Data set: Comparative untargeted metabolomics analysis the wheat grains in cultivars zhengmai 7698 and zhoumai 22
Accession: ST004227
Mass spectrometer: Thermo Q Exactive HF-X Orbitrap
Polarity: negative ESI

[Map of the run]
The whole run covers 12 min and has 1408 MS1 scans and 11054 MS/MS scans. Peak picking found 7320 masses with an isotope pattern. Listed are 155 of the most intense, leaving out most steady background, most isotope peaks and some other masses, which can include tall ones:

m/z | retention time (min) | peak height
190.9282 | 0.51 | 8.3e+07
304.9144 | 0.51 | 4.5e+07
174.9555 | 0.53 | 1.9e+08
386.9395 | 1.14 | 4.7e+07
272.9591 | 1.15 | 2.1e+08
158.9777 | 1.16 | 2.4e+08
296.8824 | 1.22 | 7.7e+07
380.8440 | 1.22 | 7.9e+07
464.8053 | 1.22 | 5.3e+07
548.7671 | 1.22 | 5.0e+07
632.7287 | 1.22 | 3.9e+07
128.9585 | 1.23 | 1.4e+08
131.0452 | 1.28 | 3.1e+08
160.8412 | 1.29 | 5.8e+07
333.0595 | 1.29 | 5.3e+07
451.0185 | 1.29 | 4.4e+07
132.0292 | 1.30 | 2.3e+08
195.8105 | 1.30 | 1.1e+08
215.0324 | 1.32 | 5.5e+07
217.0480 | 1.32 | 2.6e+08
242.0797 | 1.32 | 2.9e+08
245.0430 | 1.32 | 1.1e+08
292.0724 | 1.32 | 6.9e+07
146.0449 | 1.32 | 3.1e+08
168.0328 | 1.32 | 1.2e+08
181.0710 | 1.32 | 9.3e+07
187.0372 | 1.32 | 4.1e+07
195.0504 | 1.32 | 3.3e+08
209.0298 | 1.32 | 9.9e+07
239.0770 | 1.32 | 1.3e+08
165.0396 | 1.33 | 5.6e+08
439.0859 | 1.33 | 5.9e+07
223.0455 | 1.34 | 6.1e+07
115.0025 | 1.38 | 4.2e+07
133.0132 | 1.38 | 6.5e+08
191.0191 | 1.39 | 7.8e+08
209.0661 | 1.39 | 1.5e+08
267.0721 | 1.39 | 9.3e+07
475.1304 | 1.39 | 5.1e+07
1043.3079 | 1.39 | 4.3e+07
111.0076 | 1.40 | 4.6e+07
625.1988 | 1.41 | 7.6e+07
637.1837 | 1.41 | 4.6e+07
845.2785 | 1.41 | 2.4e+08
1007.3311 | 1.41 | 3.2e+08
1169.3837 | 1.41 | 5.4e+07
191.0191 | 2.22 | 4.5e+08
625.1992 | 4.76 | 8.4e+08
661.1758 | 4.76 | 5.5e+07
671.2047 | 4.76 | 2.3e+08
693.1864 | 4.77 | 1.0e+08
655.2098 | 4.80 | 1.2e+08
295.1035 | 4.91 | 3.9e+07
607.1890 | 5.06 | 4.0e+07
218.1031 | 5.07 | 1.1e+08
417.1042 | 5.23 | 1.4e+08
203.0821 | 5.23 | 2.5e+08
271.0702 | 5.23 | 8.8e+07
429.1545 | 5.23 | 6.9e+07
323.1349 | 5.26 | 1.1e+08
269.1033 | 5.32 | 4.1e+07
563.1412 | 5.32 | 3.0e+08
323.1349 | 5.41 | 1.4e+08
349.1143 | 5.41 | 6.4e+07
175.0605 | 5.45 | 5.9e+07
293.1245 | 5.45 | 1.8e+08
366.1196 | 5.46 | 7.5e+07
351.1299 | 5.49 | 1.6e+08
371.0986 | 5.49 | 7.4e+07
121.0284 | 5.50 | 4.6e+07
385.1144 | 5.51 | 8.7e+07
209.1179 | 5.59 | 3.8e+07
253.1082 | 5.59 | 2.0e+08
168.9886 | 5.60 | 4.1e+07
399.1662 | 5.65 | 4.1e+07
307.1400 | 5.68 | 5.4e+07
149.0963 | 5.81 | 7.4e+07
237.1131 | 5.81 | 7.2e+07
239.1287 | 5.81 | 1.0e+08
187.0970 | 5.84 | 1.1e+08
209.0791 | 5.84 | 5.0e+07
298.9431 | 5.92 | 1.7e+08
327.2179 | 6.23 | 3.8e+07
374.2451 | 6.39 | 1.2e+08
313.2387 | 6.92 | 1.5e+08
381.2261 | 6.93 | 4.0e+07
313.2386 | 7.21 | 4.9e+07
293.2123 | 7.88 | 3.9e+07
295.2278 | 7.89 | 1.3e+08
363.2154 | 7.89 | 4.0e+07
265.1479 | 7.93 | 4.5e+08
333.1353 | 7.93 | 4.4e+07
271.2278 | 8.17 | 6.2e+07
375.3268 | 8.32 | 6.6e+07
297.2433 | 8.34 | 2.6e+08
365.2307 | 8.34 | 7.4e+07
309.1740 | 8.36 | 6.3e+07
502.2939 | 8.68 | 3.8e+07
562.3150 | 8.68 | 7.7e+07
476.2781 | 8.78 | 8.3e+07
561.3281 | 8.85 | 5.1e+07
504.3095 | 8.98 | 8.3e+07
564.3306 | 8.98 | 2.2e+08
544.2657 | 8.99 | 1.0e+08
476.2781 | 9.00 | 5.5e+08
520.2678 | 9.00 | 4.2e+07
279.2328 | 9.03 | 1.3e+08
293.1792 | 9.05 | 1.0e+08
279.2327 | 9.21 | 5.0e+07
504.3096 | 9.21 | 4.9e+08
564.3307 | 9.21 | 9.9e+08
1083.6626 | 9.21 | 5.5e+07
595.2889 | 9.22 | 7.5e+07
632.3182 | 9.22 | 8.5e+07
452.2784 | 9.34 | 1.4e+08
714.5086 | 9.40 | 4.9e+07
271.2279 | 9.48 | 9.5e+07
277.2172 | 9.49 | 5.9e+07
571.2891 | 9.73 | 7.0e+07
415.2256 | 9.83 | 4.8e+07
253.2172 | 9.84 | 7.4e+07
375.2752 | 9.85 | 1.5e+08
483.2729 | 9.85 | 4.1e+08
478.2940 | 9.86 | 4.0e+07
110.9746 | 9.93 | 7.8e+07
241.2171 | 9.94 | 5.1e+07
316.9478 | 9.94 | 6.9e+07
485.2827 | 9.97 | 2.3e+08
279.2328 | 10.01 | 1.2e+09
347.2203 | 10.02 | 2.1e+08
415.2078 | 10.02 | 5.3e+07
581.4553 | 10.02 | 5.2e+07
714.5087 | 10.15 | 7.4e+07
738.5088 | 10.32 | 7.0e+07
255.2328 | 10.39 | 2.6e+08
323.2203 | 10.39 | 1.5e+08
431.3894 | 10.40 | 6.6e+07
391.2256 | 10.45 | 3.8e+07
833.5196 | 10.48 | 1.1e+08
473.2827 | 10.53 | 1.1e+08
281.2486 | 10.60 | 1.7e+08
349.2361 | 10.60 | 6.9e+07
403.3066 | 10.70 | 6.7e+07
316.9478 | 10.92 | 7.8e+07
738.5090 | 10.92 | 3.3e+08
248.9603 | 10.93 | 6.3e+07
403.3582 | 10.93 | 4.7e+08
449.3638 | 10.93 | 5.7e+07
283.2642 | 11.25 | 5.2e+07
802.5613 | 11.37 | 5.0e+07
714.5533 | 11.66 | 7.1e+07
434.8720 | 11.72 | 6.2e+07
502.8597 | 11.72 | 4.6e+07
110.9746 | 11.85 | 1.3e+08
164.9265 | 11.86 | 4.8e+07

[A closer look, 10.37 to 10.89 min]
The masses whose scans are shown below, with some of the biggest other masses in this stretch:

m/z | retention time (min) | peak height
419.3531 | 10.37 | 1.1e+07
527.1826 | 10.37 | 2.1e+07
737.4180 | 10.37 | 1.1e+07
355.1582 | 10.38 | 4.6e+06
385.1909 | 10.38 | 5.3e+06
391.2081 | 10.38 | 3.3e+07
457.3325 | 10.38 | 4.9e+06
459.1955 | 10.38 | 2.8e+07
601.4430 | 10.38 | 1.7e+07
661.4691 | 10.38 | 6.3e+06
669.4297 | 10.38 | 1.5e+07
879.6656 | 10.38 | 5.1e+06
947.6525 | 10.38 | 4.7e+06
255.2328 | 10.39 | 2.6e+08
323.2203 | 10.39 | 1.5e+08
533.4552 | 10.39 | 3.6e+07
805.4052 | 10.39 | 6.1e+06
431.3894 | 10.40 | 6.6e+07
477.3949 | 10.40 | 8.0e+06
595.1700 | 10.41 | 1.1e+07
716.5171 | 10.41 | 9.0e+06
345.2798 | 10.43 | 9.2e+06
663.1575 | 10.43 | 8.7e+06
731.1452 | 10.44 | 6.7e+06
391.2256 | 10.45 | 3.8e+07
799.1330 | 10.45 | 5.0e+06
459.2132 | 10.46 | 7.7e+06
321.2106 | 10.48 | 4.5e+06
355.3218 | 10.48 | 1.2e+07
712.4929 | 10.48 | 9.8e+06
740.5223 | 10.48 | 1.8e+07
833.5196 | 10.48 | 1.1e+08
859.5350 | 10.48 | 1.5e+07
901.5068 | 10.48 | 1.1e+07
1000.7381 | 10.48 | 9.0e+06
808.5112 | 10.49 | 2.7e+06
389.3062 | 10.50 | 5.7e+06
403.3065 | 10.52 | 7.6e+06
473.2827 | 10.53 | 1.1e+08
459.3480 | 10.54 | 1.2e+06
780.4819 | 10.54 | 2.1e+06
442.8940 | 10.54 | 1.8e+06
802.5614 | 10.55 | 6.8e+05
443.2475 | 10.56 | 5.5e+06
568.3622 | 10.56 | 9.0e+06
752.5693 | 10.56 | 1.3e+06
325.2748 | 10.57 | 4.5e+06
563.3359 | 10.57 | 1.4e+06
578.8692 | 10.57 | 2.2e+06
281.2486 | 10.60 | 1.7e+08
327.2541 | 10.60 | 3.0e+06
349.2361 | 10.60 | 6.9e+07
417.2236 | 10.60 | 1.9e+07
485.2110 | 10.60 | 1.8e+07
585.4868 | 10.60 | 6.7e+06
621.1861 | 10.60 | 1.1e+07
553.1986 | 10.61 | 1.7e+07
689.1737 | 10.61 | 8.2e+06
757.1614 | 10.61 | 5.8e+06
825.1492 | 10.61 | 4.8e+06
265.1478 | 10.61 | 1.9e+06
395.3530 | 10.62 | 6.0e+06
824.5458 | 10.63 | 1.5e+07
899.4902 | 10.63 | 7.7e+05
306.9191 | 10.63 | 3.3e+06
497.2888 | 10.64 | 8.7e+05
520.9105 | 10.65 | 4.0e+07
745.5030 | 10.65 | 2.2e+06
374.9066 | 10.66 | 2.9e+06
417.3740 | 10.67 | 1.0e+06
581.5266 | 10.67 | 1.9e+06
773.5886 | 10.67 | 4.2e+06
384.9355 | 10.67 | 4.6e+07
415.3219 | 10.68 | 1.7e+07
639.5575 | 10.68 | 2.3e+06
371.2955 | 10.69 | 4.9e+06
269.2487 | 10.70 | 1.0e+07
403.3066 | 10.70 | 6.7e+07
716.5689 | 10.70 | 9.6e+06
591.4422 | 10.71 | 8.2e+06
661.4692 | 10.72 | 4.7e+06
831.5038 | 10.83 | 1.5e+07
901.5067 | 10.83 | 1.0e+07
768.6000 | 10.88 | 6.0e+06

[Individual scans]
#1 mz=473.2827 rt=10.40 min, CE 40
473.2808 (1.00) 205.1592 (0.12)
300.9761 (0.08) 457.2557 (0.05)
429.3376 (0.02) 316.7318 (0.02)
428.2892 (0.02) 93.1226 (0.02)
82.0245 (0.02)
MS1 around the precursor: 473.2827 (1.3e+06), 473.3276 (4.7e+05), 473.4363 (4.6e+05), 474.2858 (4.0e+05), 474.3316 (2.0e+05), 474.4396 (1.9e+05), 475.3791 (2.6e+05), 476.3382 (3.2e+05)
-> Best ion formula, uncertain: C28H42O4P-. A better scan would help confirm this.

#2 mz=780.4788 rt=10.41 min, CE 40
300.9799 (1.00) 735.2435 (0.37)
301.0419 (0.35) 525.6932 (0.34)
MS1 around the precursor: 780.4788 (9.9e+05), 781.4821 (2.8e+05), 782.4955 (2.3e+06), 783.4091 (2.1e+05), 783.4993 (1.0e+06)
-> Best ion formula, uncertain: C42H71NO10P-. A better scan would help confirm this.

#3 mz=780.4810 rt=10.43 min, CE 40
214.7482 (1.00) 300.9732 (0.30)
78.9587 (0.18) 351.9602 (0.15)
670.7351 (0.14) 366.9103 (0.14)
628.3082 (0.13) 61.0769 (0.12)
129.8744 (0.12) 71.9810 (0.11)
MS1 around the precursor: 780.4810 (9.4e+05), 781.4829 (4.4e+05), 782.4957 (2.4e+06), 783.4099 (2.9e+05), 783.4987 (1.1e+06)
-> Best ion formula, uncertain: C42H71NO10P-. A better scan would help confirm this. Some main peaks are unassigned, so the spectrum may be mixed.

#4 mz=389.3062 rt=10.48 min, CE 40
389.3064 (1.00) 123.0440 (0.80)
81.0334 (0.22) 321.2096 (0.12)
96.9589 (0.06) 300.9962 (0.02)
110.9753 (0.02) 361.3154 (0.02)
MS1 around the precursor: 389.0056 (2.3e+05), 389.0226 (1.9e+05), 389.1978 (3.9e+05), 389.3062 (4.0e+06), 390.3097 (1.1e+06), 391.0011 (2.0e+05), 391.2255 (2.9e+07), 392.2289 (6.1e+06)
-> Candidate ion formulas, none certain: C25H41O3- 0.89. The first would be C25H42O3 as [M-H]-. If C25H41O3-: fragment formulas: 123.0440 C7H7O2-, 81.0334 C5H5O-.

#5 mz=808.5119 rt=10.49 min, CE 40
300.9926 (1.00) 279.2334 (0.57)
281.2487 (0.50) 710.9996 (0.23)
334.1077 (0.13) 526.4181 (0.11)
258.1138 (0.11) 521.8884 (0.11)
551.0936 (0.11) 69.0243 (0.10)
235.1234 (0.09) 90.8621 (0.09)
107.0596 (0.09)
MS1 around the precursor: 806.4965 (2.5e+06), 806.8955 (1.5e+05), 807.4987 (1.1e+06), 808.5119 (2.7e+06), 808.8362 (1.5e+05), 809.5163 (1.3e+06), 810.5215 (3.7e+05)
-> Best ion formula, uncertain: C42H76NNaO10P-. This ion alone may not settle the call.

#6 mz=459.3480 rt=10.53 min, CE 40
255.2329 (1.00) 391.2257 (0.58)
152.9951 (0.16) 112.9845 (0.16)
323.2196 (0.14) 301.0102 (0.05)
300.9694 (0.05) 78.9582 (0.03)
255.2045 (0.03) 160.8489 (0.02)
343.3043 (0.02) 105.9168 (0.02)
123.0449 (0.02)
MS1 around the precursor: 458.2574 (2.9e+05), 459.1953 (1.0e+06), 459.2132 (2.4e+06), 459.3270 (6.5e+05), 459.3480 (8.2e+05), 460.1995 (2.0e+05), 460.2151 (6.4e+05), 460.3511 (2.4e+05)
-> Best ion formula, uncertain: C29H47O4-. This ion alone may not settle the call. The spectrum may be mixed.

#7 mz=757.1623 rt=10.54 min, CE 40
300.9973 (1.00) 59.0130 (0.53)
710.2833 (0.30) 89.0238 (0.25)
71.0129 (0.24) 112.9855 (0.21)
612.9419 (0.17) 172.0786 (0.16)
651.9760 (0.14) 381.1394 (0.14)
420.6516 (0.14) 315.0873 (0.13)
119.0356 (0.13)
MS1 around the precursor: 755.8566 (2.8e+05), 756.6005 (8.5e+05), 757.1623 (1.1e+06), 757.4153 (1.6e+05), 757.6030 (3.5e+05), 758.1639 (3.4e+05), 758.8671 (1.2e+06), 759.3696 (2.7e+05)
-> Not annotated. The spectrum may be mixed.

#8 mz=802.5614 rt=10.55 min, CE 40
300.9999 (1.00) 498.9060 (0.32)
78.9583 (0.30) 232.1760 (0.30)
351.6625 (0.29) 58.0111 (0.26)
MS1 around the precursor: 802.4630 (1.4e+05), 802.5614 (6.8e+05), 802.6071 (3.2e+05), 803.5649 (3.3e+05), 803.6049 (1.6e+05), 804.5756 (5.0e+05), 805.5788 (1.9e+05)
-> Best ion formula, uncertain: C43H81NO10P-.

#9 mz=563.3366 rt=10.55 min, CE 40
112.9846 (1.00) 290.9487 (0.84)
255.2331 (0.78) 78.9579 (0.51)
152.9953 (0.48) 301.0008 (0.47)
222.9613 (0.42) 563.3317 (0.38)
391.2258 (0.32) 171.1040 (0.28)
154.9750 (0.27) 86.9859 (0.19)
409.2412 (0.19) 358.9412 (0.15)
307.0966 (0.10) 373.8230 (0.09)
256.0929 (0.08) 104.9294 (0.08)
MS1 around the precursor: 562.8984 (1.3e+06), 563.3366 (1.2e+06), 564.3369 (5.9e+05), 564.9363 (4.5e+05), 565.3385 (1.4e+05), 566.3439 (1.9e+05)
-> The ion is C28H52O9P-. The spectrum may be mixed.

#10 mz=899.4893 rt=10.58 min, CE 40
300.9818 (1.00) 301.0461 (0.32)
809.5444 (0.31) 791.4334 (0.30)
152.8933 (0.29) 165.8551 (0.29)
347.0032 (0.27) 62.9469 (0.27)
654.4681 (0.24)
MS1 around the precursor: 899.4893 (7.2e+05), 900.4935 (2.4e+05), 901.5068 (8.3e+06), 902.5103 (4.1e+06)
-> Best ion formula, uncertain: C44H77NaO15P-. This ion alone may not settle the call.

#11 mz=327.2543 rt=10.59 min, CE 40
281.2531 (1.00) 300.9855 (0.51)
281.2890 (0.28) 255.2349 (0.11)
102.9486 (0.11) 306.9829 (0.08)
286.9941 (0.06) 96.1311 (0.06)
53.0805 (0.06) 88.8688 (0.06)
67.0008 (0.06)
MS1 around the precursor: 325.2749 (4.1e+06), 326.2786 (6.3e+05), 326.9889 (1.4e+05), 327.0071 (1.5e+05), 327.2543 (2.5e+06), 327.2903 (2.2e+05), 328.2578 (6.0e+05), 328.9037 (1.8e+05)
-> Best ion formula, uncertain: C19H35O4-.

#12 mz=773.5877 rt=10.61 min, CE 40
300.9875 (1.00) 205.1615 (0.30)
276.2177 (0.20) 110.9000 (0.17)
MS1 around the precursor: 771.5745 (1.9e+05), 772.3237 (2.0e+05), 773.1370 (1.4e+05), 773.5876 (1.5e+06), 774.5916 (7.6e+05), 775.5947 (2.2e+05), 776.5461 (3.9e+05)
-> Best ion formula, uncertain: C54H77O3-. Some main peaks are unassigned, so the spectrum may be mixed.

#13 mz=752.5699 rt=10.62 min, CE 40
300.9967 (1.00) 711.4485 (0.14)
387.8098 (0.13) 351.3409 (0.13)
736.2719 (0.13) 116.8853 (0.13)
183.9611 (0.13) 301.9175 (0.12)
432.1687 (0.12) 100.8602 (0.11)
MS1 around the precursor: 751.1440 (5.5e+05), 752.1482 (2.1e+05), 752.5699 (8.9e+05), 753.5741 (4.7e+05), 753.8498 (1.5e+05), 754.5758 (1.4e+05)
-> Best ion formula, uncertain: C43H78NO9-. A better scan would help confirm this. Some main peaks are unassigned, so the spectrum may be mixed.

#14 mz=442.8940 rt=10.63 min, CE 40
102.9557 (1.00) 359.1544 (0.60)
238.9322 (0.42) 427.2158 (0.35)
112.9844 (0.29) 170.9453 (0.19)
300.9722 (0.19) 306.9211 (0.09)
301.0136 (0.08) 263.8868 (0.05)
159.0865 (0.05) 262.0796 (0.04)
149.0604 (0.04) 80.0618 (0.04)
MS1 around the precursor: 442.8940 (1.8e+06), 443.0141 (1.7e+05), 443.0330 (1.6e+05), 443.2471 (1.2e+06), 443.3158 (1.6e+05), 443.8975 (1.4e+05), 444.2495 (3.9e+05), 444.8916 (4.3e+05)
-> Likely inorganic or metal-containing ion.

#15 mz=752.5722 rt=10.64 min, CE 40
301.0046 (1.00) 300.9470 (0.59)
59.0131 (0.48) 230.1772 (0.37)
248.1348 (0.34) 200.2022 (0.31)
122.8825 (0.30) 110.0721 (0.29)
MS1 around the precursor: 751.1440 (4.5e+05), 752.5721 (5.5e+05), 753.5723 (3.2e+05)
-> Best ion formula, uncertain: C43H78NO9-. A better scan would help confirm this.

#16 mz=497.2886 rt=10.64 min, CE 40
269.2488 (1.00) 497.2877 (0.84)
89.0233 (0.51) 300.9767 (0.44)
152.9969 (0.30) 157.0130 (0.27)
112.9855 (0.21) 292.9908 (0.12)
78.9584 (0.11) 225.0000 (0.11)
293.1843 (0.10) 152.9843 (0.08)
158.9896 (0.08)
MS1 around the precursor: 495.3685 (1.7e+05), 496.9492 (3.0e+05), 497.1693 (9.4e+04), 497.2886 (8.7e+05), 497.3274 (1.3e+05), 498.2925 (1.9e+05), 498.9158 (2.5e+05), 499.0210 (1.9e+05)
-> Best ion formula, uncertain: C23H46O9P-.

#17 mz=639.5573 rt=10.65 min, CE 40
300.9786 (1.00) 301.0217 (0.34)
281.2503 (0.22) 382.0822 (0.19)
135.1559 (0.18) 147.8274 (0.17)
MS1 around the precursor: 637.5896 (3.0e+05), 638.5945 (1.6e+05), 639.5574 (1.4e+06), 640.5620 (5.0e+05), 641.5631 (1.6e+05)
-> Best ion formula, uncertain: C39H75O6-. A better scan would help confirm this. Some main peaks are unassigned, so the spectrum may be mixed.

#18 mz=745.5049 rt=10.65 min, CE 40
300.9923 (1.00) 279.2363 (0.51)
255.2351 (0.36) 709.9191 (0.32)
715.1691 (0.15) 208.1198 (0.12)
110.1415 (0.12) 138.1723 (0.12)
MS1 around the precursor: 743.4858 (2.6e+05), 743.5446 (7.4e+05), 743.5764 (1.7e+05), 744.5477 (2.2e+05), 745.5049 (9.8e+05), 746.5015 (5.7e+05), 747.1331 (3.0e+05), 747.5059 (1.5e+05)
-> The ion is C40H74O10P-. A better scan would help confirm this.

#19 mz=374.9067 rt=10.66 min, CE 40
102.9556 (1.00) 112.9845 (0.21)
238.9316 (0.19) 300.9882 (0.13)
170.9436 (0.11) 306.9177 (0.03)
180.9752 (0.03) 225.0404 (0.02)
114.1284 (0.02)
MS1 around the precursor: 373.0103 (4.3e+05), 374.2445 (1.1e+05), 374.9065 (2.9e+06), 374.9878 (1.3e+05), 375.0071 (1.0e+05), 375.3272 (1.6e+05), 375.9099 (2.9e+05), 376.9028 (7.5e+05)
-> Reads as salt cluster ion (C5H5O10ClNa5-). A better scan would help confirm this.

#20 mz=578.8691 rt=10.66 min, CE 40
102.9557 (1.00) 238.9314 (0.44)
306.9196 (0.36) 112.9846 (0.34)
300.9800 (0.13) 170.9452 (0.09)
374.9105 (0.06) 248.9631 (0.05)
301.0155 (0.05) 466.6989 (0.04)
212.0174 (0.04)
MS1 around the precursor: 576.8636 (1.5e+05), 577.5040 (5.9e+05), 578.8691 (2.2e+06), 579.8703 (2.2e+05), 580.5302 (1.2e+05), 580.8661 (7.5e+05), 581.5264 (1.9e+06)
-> Likely inorganic or metal-containing ion.

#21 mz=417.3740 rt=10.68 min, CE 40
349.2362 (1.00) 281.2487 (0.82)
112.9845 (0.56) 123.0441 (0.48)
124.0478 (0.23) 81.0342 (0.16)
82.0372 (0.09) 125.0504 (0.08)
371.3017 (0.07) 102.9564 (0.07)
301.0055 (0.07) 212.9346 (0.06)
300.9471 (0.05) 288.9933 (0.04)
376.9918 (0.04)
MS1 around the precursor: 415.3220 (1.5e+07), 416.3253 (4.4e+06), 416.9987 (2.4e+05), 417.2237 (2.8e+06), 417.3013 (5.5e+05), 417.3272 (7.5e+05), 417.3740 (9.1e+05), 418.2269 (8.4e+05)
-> Unknown. The spectrum may be mixed.

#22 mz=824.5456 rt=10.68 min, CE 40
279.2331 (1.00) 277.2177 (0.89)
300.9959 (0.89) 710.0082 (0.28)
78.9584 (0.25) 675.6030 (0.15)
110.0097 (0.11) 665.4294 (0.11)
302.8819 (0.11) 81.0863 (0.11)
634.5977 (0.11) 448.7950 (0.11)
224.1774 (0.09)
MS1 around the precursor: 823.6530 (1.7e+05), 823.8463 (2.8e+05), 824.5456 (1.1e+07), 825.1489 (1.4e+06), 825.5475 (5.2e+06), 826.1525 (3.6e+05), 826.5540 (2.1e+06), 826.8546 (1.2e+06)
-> The ion is C45H79NO10P-. A better scan would help confirm this.

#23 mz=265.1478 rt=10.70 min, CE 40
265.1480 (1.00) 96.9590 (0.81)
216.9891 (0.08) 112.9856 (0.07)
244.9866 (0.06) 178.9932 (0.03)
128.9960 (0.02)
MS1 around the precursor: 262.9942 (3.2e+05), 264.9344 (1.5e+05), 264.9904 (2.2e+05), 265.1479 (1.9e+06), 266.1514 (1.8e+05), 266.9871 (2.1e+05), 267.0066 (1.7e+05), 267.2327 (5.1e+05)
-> Candidate ion formulas, none certain: C12H25O4S- 0.40.

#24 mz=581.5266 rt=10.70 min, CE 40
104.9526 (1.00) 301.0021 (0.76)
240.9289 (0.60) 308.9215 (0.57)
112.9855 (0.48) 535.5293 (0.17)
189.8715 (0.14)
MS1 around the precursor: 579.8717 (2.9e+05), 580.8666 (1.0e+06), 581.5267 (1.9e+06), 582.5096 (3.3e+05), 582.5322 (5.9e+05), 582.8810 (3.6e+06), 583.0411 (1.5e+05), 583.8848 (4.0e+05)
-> Likely inorganic or metal-containing ion.

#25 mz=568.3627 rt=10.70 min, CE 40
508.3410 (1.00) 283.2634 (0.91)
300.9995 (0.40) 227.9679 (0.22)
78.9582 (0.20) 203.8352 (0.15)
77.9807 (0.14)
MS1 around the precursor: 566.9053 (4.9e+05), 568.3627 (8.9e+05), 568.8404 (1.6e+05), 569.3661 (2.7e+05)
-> The ion is C27H55NO9P-.

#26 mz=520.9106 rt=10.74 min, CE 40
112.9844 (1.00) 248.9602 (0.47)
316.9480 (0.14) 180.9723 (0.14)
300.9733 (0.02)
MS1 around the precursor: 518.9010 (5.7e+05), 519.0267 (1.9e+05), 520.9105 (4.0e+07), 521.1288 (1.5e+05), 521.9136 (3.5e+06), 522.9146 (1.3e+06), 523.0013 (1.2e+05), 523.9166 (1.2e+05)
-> Likely inorganic or metal-containing ion.

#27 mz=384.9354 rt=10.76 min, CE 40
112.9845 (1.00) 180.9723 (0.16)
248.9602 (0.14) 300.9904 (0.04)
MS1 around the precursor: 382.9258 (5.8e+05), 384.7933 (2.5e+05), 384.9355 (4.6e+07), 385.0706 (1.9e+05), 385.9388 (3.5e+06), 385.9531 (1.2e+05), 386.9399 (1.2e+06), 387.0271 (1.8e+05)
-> Reads as salt cluster ion (C6O6F9Na2-).

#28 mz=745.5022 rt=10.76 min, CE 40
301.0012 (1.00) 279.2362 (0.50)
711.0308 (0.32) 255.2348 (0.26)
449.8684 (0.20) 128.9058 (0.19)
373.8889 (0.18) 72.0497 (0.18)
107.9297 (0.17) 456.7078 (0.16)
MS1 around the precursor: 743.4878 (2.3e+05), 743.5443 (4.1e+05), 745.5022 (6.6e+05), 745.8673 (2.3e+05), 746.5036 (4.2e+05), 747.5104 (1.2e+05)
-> Likely formula C40H75O10P ([M-H]-, ion C40H74O10P-). Some main peaks are unassigned, so the spectrum may be mixed.

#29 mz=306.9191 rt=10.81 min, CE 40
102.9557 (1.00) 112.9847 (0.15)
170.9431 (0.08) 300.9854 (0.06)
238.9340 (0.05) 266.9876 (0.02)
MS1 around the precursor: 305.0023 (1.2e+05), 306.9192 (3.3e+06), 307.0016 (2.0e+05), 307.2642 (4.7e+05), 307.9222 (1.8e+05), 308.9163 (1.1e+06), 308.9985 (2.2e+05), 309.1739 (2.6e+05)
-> Likely inorganic or metal-containing ion.

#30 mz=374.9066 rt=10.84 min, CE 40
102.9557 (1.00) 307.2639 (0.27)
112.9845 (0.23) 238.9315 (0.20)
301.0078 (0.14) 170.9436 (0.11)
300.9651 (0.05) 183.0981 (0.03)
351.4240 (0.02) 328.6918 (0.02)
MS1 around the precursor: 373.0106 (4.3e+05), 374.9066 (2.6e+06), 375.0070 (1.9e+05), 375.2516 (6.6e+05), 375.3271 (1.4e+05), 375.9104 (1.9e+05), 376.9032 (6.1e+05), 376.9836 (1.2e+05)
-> Reads as salt cluster ion (C5H5O10ClNa5-).

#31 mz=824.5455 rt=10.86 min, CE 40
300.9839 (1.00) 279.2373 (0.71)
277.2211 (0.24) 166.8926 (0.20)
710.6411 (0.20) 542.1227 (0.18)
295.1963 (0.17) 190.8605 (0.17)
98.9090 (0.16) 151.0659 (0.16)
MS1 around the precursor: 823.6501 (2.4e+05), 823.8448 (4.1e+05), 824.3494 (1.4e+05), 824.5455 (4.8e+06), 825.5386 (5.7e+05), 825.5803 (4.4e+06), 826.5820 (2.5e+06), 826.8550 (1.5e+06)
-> Best ion formula, uncertain: C45H79NO10P-. Some main peaks are unassigned, so the spectrum may be mixed.

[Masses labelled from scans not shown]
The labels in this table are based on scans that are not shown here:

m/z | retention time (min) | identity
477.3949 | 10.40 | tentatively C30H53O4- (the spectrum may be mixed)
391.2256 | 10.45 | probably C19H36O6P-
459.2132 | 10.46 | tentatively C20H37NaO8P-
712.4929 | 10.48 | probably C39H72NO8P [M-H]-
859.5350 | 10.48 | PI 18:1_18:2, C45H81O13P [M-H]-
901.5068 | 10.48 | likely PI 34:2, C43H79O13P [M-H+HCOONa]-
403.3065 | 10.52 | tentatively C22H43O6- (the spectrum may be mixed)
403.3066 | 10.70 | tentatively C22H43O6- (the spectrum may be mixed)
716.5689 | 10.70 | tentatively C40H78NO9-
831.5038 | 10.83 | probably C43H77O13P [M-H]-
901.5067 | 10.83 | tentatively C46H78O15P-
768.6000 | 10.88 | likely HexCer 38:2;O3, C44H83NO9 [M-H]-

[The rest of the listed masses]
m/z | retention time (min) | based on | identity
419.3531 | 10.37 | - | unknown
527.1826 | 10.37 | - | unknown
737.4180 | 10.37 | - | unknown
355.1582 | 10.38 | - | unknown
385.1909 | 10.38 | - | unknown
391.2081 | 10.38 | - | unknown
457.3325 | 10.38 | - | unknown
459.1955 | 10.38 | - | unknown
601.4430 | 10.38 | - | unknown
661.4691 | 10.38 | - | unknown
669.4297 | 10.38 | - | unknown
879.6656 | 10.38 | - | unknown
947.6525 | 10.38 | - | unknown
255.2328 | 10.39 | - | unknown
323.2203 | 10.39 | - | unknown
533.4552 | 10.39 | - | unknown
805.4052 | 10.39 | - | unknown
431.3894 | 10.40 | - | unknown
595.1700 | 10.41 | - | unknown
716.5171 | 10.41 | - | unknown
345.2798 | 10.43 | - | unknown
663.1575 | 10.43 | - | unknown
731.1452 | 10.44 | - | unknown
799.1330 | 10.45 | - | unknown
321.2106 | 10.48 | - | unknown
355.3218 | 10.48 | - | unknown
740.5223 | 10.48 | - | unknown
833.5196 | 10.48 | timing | probably [M-H]- of the molecule that gives 901.5068 (likely PI 34:2)
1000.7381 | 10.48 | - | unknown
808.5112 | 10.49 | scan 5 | tentatively C42H76NNaO10P-
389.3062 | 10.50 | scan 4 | unknown
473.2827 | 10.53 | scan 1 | tentatively C28H42O4P-
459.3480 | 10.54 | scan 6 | tentatively C29H47O4- (the spectrum may be mixed)
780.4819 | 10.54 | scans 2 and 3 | tentatively C42H71NO10P-
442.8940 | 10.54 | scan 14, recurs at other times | probably an inorganic or metal-containing ion (perhaps background, or a peak's tail)
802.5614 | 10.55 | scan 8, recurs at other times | tentatively C43H81NO10P- (perhaps background, or a peak's tail)
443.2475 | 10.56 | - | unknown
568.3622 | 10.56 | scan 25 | probably C27H55NO9P-
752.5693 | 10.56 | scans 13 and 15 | tentatively C43H78NO9- (the spectrum may be mixed)
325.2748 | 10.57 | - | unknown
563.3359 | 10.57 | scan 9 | probably C28H52O9P- (the spectrum may be mixed)
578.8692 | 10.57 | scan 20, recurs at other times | probably an inorganic or metal-containing ion (perhaps background, or a peak's tail)
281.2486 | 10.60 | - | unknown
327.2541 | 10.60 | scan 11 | tentatively C19H35O4-
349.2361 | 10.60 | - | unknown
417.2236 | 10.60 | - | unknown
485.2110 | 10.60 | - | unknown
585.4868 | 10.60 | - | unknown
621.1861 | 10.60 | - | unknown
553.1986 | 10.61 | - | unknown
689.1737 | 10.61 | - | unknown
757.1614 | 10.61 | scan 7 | unknown
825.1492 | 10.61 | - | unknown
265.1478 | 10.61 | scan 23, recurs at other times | unknown (perhaps background, or a peak's tail)
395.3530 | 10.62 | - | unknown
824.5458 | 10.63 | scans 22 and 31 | probably C45H79NO10P-
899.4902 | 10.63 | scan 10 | tentatively C44H77NaO15P-
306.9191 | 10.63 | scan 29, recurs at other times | probably an inorganic or metal-containing ion (perhaps background, or a peak's tail)
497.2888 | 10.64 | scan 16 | tentatively C23H46O9P-
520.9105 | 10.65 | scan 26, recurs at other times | probably an inorganic or metal-containing ion (perhaps background, or a peak's tail)
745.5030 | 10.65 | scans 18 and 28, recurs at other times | probably C40H75O10P [M-H]- (the spectrum may be mixed) (perhaps background, or a peak's tail)
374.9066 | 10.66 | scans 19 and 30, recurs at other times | probably a salt cluster ion (perhaps background, or a peak's tail)
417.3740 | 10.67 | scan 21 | unknown
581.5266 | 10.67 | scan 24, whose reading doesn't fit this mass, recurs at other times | unknown (perhaps background, or a peak's tail)
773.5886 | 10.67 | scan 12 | tentatively C54H77O3- (the spectrum may be mixed)
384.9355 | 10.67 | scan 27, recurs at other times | probably a salt cluster ion (perhaps background, or a peak's tail)
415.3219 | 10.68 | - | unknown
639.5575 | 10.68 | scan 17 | tentatively C39H75O6- (the spectrum may be mixed)
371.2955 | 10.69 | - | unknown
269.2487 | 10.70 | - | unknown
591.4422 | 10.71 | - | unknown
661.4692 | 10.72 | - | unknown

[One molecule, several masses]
- At 10.48 min, 2 masses probably come from one molecule, likely PI 34:2 (C43H79O13P): 901.5068 [M-H+HCOONa]- and 833.5196 [M-H]-.